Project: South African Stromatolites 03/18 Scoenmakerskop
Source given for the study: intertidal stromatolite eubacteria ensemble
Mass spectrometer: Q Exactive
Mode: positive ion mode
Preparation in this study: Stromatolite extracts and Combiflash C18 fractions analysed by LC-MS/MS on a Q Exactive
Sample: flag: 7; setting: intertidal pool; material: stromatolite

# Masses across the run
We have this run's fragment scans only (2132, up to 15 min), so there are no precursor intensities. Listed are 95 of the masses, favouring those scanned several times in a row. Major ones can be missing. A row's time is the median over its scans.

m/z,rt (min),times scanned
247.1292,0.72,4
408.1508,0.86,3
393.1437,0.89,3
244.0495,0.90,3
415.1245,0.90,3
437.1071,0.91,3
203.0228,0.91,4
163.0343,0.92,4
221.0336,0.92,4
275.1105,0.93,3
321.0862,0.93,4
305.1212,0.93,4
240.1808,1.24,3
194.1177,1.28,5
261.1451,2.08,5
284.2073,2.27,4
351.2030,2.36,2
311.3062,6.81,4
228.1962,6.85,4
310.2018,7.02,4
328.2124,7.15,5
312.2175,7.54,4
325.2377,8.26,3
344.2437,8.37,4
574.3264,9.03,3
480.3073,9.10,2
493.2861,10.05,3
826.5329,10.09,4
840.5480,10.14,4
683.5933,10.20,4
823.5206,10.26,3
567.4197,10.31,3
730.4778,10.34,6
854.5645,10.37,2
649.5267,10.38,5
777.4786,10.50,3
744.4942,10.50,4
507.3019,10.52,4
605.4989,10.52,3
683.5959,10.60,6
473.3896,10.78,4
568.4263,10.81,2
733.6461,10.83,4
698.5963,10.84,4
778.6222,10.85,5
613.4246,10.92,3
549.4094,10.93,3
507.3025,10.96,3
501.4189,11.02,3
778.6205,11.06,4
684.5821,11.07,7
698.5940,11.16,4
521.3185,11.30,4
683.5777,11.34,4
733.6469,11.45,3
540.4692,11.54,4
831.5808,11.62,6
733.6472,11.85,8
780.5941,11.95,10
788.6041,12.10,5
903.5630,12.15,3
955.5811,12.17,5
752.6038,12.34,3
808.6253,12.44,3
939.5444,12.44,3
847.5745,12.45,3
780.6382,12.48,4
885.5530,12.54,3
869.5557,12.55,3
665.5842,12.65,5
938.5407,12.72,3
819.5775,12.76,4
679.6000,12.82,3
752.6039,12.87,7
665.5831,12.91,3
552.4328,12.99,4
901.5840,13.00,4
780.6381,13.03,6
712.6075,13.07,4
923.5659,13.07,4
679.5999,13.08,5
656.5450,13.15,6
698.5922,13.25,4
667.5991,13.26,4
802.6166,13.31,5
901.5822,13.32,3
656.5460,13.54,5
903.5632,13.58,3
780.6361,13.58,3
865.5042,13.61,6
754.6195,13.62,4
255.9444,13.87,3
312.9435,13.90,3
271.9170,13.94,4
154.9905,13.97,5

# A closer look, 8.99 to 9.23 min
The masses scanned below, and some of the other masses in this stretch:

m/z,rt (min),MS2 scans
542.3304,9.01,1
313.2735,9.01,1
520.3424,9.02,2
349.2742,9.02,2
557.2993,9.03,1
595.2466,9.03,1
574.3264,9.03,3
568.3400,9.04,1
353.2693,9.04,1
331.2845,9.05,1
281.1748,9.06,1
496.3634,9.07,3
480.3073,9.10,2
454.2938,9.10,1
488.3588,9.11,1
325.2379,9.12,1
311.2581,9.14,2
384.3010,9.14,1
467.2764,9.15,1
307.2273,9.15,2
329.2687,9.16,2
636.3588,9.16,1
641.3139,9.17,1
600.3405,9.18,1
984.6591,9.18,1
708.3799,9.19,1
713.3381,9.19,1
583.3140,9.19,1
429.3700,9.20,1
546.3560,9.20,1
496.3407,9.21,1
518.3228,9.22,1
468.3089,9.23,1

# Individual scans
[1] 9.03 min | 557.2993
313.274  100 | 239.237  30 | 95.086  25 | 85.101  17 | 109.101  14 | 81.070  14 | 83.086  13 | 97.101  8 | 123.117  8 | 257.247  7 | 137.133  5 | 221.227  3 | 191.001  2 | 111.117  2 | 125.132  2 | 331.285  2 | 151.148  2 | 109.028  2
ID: Tentatively the lipid SQMG 16:0 (C25H48O11S, [M+H]+). (p = 0.64).
Peaks:
- 81.070 C6H9+
- 83.086 C6H11+
- 85.101 C6H13+
- 95.086 C7H11+
- 97.101 C7H13+
- 109.101 C8H13+
- 123.117 C9H15+
- 137.133 C10H17+
- 239.237 C16H31O+
- 257.247 C16H33O2+
- 313.274 C19H37O3+

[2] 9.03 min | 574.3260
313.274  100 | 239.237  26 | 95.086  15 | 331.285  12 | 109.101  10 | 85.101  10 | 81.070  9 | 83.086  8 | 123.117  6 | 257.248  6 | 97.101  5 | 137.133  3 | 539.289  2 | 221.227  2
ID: Comes out with scan 1, and the two masses fit one molecule, C25H48O11S, as [M+H]+ there and [M+NH4]+ here. Tentatively the lipid SQMG 16:0 (C25H48O11S, [M+NH4]+). (p = 0.59).
Peaks:
- 81.070 C6H9+
- 83.086 C6H11+
- 85.101 C6H13+
- 95.086 C7H11+
- 97.101 C7H13+
- 109.101 C8H13+
- 123.117 C9H15+
- 239.237 C16H31O+
- 257.248 C16H33O2+
- 313.274 C19H37O3+
- 331.285 C19H39O4+

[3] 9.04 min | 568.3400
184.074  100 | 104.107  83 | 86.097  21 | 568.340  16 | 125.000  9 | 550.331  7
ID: Level 3: LPC 22:6 | C30H50NO7P | [M+H]+. Double-bond position and branching are not determined.
Peaks:
- 86.097 C5H12N+
- 104.107 C5H14NO+
- 125.000 C2H6O4P+
- 184.074 C5H15NO4P+
- 550.331 C30H49NO6P+ (H2O lost)
- 568.340 C30H51NO7P+ precursor

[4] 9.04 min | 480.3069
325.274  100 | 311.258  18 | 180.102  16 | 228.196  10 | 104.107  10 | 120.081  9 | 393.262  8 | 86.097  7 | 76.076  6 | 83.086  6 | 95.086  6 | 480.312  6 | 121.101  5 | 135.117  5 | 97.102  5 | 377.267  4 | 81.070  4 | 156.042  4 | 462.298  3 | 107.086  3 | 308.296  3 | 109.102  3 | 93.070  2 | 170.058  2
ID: Tentatively the lipid LPE 18:1 (C23H46NO7P, [M+H]+). (p = 0.58).
Peaks:
- 76.076 C3H10NO+
- 83.086 C6H11+
- 86.097 C5H12N+
- 95.086 C7H11+
- 97.102 C7H13+
- 104.107 C5H14NO+
- 120.081 C8H10N+
- 121.101 C9H13+
- 135.117 C10H15+
- 180.102 C10H14NO2+
- 228.196 C13H26NO2+
- 311.258 C19H35O3+
- 325.274 C20H37O3+
- 480.312 C23H47NO7P+ precursor

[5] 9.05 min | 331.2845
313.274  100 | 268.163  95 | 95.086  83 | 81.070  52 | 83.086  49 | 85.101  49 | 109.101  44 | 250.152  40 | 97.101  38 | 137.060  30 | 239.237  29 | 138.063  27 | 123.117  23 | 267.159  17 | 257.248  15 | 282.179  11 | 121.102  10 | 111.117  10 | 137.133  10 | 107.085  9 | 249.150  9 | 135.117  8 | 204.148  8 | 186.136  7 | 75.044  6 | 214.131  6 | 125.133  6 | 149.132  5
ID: Composition C19H39O4+; not identified further. (p = 1.00).
Peaks:
- 75.044 C3H7O2+
- 81.070 C6H9+
- 83.086 C6H11+
- 85.101 C6H13+
- 95.086 C7H11+
- 97.101 C7H13+
- 107.085 C8H11+
- 109.101 C8H13+
- 111.117 C8H15+
- 121.102 C9H13+
- 123.117 C9H15+
- 125.133 C9H17+
- 135.117 C10H15+
- 137.133 C10H17+
- 149.132 C11H17+
- 239.237 C16H31O+ (C3H8O3 lost)
- 257.248 C16H33O2+ (C3H6O2 lost)
- 313.274 C19H37O3+ (H2O lost)

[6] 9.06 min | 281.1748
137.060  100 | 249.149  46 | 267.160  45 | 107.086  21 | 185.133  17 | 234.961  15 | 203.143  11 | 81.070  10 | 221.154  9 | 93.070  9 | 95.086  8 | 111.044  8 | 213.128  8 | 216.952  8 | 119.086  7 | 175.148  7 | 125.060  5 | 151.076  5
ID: Ion C16H25O4+, likely [M+H]+ of C16H24O4; structure open. (p = 0.84).
Peaks:
- 81.070 C6H9+
- 93.070 C7H9+
- 95.086 C7H11+
- 107.086 C8H11+
- 111.044 C6H7O2+
- 119.086 C9H11+
- 125.060 C7H9O2+
- 137.060 C8H9O2+
- 151.076 C9H11O2+
- 175.148 C13H19+
- 185.133 C14H17+
- 203.143 C14H19O+ (C2H6O3 lost)
- 213.128 C15H17O+
- 221.154 C14H21O2+ (C2H4O2 lost)
- 249.149 C15H21O3+ (CH4O lost)
- 267.160 C15H23O4+ (CH2 lost)

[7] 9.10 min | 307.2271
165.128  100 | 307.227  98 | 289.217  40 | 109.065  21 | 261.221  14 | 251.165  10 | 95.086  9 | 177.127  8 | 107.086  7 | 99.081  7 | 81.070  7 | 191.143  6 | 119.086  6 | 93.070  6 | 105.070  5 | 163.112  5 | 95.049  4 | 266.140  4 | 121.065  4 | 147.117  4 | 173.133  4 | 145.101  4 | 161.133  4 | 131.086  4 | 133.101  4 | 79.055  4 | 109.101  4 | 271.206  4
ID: Composition C19H31O3+; not identified further. (p = 1.00).
Peaks:
- 81.070 C6H9+
- 93.070 C7H9+
- 95.049 C6H7O+
- 95.086 C7H11+
- 99.081 C6H11O+
- 105.070 C8H9+
- 107.086 C8H11+
- 109.065 C7H9O+
- 119.086 C9H11+
- 121.065 C8H9O+
- 131.086 C10H11+
- 145.101 C11H13+
- 147.117 C11H15+
- 161.133 C12H17+
- 163.112 C11H15O+
- 165.128 C11H17O+
- 173.133 C13H17+
- 177.127 C12H17O+
- 191.143 C13H19O+
- 251.165 C15H23O3+ (C4H8 lost)
- 261.221 C18H29O+ (CH2O2 lost)
- 289.217 C19H29O2+ (H2O lost)
- 307.227 C19H31O3+ precursor

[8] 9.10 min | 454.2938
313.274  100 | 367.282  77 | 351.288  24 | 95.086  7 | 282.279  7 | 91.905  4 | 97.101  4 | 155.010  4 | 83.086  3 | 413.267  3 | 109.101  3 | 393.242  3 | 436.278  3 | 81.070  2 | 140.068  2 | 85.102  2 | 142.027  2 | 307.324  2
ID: Fragments are those of a lysophosphatidylethanolamine. Mass fits LPE 16:0, C21H44NO7P, as [M+H]+.
Peaks:
- 95.086 C7H11+
- 282.279 C18H36NO+
- 313.274 C19H37O3+

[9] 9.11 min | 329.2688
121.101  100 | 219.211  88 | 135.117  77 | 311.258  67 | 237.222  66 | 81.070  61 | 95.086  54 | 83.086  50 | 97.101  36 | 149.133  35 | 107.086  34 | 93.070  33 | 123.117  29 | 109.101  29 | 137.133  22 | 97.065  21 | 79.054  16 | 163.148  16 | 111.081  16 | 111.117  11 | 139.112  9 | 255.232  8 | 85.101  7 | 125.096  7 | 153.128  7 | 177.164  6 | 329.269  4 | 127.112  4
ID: Composition C19H37O4+; not identified further. (p = 1.00).
Peaks:
- 79.054 C6H7+
- 81.070 C6H9+
- 83.086 C6H11+
- 85.101 C6H13+
- 93.070 C7H9+
- 95.086 C7H11+
- 97.065 C6H9O+
- 97.101 C7H13+
- 107.086 C8H11+
- 109.101 C8H13+
- 111.081 C7H11O+
- 111.117 C8H15+
- 121.101 C9H13+
- 123.117 C9H15+
- 125.096 C8H13O+
- 135.117 C10H15+
- 137.133 C10H17+
- 139.112 C9H15O+
- 149.133 C11H17+
- 153.128 C10H17O+
- 163.148 C12H19+
- 177.164 C13H21+
- 219.211 C16H27+
- 237.222 C16H29O+ (C3H8O3 lost)
- 255.232 C16H31O2+ (C3H6O2 lost)
- 311.258 C19H35O3+ (H2O lost)
- 329.269 C19H37O4+ precursor

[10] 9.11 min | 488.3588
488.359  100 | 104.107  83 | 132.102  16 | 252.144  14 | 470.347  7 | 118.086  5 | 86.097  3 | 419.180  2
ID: [M+H]+ of C26H49NO7; a weak lead is CCCCCCC=CCCCCCCCC(=O)OCC(O)COC(OCC[N+](C)(C)C)C(=O)[O-] or something close to it. (p = 0.52).
Ranked candidates for C26H49NO7 [M+H]+:
- CCCCCCC=CCCCCCCCC(=O)OCC(O)COC(OCC[N+](C)(C)C)C(=O)[O-] (0.37)
- something else (0.63)
Peaks:
- 104.107 C5H14NO+
- 118.086 C5H12NO2+
- 132.102 C6H14NO2+
- 252.144 C10H22NO6+
- 470.347 C26H48NO6+ (H2O lost)
- 488.359 C26H50NO7+ precursor

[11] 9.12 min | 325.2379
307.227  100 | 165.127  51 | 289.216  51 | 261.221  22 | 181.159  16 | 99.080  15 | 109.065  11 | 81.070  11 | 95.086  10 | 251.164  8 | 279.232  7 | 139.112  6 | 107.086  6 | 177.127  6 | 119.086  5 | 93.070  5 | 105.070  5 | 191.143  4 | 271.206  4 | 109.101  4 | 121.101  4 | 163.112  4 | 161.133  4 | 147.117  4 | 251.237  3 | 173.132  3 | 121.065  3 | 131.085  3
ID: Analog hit: FA 18:2;O | [M+H]+ | delta +27.9949 | +CO. (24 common, 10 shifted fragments) Formula C19H32O4, [M+H]+. The link is tentative.
Peaks:
- 81.070 C6H9+
- 93.070 C7H9+
- 95.086 C7H11+
- 99.080 C6H11O+
- 105.070 C8H9+
- 107.086 C8H11+
- 109.065 C7H9O+
- 109.101 C8H13+
- 119.086 C9H11+
- 121.065 C8H9O+
- 121.101 C9H13+
- 131.085 C10H11+
- 139.112 C9H15O+
- 147.117 C11H15+
- 161.133 C12H17+
- 163.112 C11H15O+
- 165.127 C11H17O+
- 173.132 C13H17+
- 177.127 C12H17O+
- 181.159 C12H21O+
- 191.143 C13H19O+
- 251.164 C15H23O3+ (C4H10O lost)
- 251.237 C17H31O+ (C2H2O3 lost)
- 261.221 C18H29O+ (CH2O2 + H2O lost)
- 271.206 C19H27O+ (3 H2O lost)
- 279.232 C18H31O2+ (CH2O2 lost)
- 289.216 C19H29O2+ (2 H2O lost)
- 307.227 C19H31O3+ (H2O lost)

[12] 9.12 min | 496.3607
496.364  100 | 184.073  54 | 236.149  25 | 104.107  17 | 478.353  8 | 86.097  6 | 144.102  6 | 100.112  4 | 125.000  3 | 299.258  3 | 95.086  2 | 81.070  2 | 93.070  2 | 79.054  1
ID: By mass alone: 144.102 C7H14NO2+, 104.107 C5H14NO+, 100.112 C6H14N+, 86.097 C5H12N+. Candidate ion formulas, none certain: C26H51NNaO6+ 0.27.

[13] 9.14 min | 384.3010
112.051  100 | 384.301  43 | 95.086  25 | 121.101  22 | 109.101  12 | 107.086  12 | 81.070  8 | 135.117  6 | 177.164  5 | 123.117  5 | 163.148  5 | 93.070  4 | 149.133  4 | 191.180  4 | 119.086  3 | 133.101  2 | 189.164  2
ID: Ion C24H38N3O+, likely [M+H]+ of C24H37N3O; structure open. (p = 0.71).
Peaks:
- 81.070 C6H9+
- 93.070 C7H9+
- 95.086 C7H11+
- 107.086 C8H11+
- 109.101 C8H13+
- 112.051 C4H6N3O+
- 121.101 C9H13+
- 123.117 C9H15+
- 135.117 C10H15+
- 149.133 C11H17+
- 163.148 C12H19+
- 177.164 C13H21+
- 384.301 C24H38N3O+ precursor

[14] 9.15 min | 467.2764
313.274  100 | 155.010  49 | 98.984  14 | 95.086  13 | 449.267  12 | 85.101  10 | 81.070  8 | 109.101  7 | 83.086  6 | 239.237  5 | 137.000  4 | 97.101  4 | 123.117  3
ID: Tentative composition C22H44O8P+. (p = 0.68).
Peaks:
- 81.070 C6H9+
- 83.086 C6H11+
- 85.101 C6H13+
- 95.086 C7H11+
- 98.984 H4O4P+
- 109.101 C8H13+
- 137.000 C3H6O4P+
- 155.010 C3H8O5P+
- 239.237 C16H31O+
- 313.274 C19H37O3+
- 449.267 C22H42O7P+ (H2O lost)

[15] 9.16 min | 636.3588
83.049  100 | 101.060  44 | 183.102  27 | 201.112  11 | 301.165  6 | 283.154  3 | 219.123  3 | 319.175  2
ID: Ion C30H54NO13+, likely [M+NH4]+ of C30H50O13; structure open. (p = 0.83).
Peaks:
- 83.049 C5H7O+
- 101.060 C5H9O2+
- 183.102 C10H15O3+
- 201.112 C10H17O4+
- 301.165 C15H25O6+

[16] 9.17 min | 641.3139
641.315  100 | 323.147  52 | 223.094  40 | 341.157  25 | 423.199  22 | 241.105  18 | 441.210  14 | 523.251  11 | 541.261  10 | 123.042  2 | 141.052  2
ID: Appears at about the same time as scan 15, and the two masses fit one molecule, C30H50O13, as [M+NH4]+ there and [M+Na]+ here. So this ion is probably C30H50NaO13+.
Peaks:
- 123.042 C5H8NaO2+
- 223.094 C10H16NaO4+
- 241.105 C10H18NaO5+
- 323.147 C15H24NaO6+
- 341.157 C15H26NaO7+
- 423.199 C20H32NaO8+
- 441.210 C20H34NaO9+
- 523.251 C25H40NaO10+
- 541.261 C25H42NaO11+
- 641.315 C30H50NaO13+ precursor

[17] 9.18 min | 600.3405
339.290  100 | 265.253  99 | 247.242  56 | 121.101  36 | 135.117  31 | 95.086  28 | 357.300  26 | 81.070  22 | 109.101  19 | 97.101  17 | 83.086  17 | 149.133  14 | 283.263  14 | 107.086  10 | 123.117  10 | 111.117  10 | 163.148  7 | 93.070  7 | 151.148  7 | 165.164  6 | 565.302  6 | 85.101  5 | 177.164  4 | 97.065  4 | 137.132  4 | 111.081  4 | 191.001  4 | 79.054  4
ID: Tentatively the lipid SQMG 18:1 (C27H50O11S, [M+NH4]+). (p = 0.57).
Peaks:
- 81.070 C6H9+
- 83.086 C6H11+
- 85.101 C6H13+
- 93.070 C7H9+
- 95.086 C7H11+
- 97.065 C6H9O+
- 97.101 C7H13+
- 107.086 C8H11+
- 109.101 C8H13+
- 111.117 C8H15+
- 121.101 C9H13+
- 123.117 C9H15+
- 135.117 C10H15+
- 137.132 C10H17+
- 149.133 C11H17+
- 151.148 C11H19+
- 163.148 C12H19+
- 165.164 C12H21+
- 177.164 C13H21+
- 247.242 C18H31+
- 265.253 C18H33O+
- 283.263 C18H35O2+
- 339.290 C21H39O3+
- 357.300 C21H41O4+

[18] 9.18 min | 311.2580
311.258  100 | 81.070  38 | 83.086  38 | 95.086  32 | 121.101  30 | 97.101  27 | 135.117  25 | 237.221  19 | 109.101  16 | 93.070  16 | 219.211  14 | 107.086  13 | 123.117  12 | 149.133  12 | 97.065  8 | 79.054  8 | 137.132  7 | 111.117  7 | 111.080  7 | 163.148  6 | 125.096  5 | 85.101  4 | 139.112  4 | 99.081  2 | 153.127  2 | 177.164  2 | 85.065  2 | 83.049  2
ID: Composition C19H35O3+; not identified further. (p = 1.00).
Peaks:
- 79.054 C6H7+
- 81.070 C6H9+
- 83.049 C5H7O+
- 83.086 C6H11+
- 85.065 C5H9O+
- 85.101 C6H13+
- 93.070 C7H9+
- 95.086 C7H11+
- 97.065 C6H9O+
- 97.101 C7H13+
- 99.081 C6H11O+
- 107.086 C8H11+
- 109.101 C8H13+
- 111.080 C7H11O+
- 111.117 C8H15+
- 121.101 C9H13+
- 123.117 C9H15+
- 125.096 C8H13O+
- 135.117 C10H15+
- 137.132 C10H17+
- 139.112 C9H15O+
- 149.133 C11H17+
- 153.127 C10H17O+
- 163.148 C12H19+
- 177.164 C13H21+
- 219.211 C16H27+ (C3H8O3 lost)
- 237.221 C16H29O+ (C3H6O2 lost)
- 311.258 C19H35O3+ precursor

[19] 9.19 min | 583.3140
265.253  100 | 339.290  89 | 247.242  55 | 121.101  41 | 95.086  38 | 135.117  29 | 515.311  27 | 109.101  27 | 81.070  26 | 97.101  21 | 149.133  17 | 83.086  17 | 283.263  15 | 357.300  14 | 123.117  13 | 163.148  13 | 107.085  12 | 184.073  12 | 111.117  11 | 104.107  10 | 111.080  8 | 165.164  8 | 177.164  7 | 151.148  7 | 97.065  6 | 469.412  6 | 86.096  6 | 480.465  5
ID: Elutes with scan 17, and the two masses fit one molecule, C27H50O11S, as [M+NH4]+ there and [M+H]+ here. Tentatively the lipid SQMG 18:1 (C27H50O11S, [M+H]+). (p = 0.54).
Peaks:
- 81.070 C6H9+
- 83.086 C6H11+
- 95.086 C7H11+
- 97.065 C6H9O+
- 97.101 C7H13+
- 107.085 C8H11+
- 109.101 C8H13+
- 111.080 C7H11O+
- 111.117 C8H15+
- 121.101 C9H13+
- 123.117 C9H15+
- 135.117 C10H15+
- 149.133 C11H17+
- 151.148 C11H19+
- 163.148 C12H19+
- 165.164 C12H21+
- 177.164 C13H21+
- 247.242 C18H31+
- 265.253 C18H33O+
- 283.263 C18H35O2+
- 339.290 C21H39O3+
- 357.300 C21H41O4+

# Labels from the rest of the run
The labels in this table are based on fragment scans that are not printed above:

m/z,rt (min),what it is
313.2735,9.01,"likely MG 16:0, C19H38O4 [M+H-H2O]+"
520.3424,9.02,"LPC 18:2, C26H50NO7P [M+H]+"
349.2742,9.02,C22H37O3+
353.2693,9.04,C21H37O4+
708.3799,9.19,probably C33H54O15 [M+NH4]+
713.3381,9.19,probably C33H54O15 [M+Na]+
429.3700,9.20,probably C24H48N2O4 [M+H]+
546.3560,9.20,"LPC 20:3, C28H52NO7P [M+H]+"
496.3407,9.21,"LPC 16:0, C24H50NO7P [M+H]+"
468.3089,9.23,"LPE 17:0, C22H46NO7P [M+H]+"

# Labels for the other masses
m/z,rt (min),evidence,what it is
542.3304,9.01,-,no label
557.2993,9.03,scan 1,"tentatively SQMG 16:0, C25H48O11S [M+H]+"
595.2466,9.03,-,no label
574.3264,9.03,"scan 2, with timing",probably [M+NH4]+ of the molecule that gives 557.2993 (tentatively SQMG 16:0)
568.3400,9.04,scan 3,"LPC 22:6, C30H50NO7P [M+H]+"
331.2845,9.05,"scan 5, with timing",probably [M+H]+ of the molecule that gives 313.2735 (likely MG 16:0)
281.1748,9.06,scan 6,probably C16H24O4 [M+H]+
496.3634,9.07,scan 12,no label
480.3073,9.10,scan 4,"tentatively LPE 18:1, C23H46NO7P [M+H]+"
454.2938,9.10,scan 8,"LPE 16:0, C21H44NO7P [M+H]+"
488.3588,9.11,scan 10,"tentatively CCCCCCC=CCCCCCCCC(=O)OCC(O)COC(OCC[N+](C)(C)C)C(=O)[O-] or an isomer, C26H49NO7 [M+H]+"
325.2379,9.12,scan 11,probably C19H32O4 [M+H]+
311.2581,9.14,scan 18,C19H35O3+
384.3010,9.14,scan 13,probably C24H37N3O [M+H]+
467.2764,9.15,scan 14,tentatively C22H44O8P+
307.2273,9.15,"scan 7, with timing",probably [M+H-H2O]+ of the molecule that gives 325.2379 (C19H32O4)
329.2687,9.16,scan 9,C19H37O4+
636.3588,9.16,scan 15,probably C30H50O13 [M+NH4]+
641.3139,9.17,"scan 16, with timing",probably [M+Na]+ of the molecule that gives 636.3588 (C30H50O13)
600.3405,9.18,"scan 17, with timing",probably [M+NH4]+ of the molecule that gives 583.3140 (tentatively SQMG 18:1)
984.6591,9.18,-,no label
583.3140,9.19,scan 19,"tentatively SQMG 18:1, C27H50O11S [M+H]+"
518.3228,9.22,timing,probably [M+Na]+ of the molecule that gives 496.3407 (LPC 16:0)

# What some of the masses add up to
- At 9.01 min, 2 masses probably come from one molecule, likely MG 16:0 (C19H38O4): 313.2735 [M+H-H2O]+ and 331.2845 [M+H]+.
- At 9.03 min, 2 masses probably come from one molecule, tentatively SQMG 16:0 (C25H48O11S): 557.2993 [M+H]+ and 574.3264 [M+NH4]+.
- At 9.12 min, 2 masses probably come from one molecule, C19H32O4: 325.2379 [M+H]+ and 307.2273 [M+H-H2O]+.
- At 9.16 min, 2 masses probably come from one molecule, C30H50O13: 636.3588 [M+NH4]+ and 641.3139 [M+Na]+.
- At 9.19 min, 2 masses probably come from one molecule, tentatively SQMG 18:1 (C27H50O11S): 583.3140 [M+H]+ and 600.3405 [M+NH4]+.
- At 9.21 min, 2 masses probably come from one molecule, LPC 16:0 (C24H50NO7P): 496.3407 [M+H]+ and 518.3228 [M+Na]+.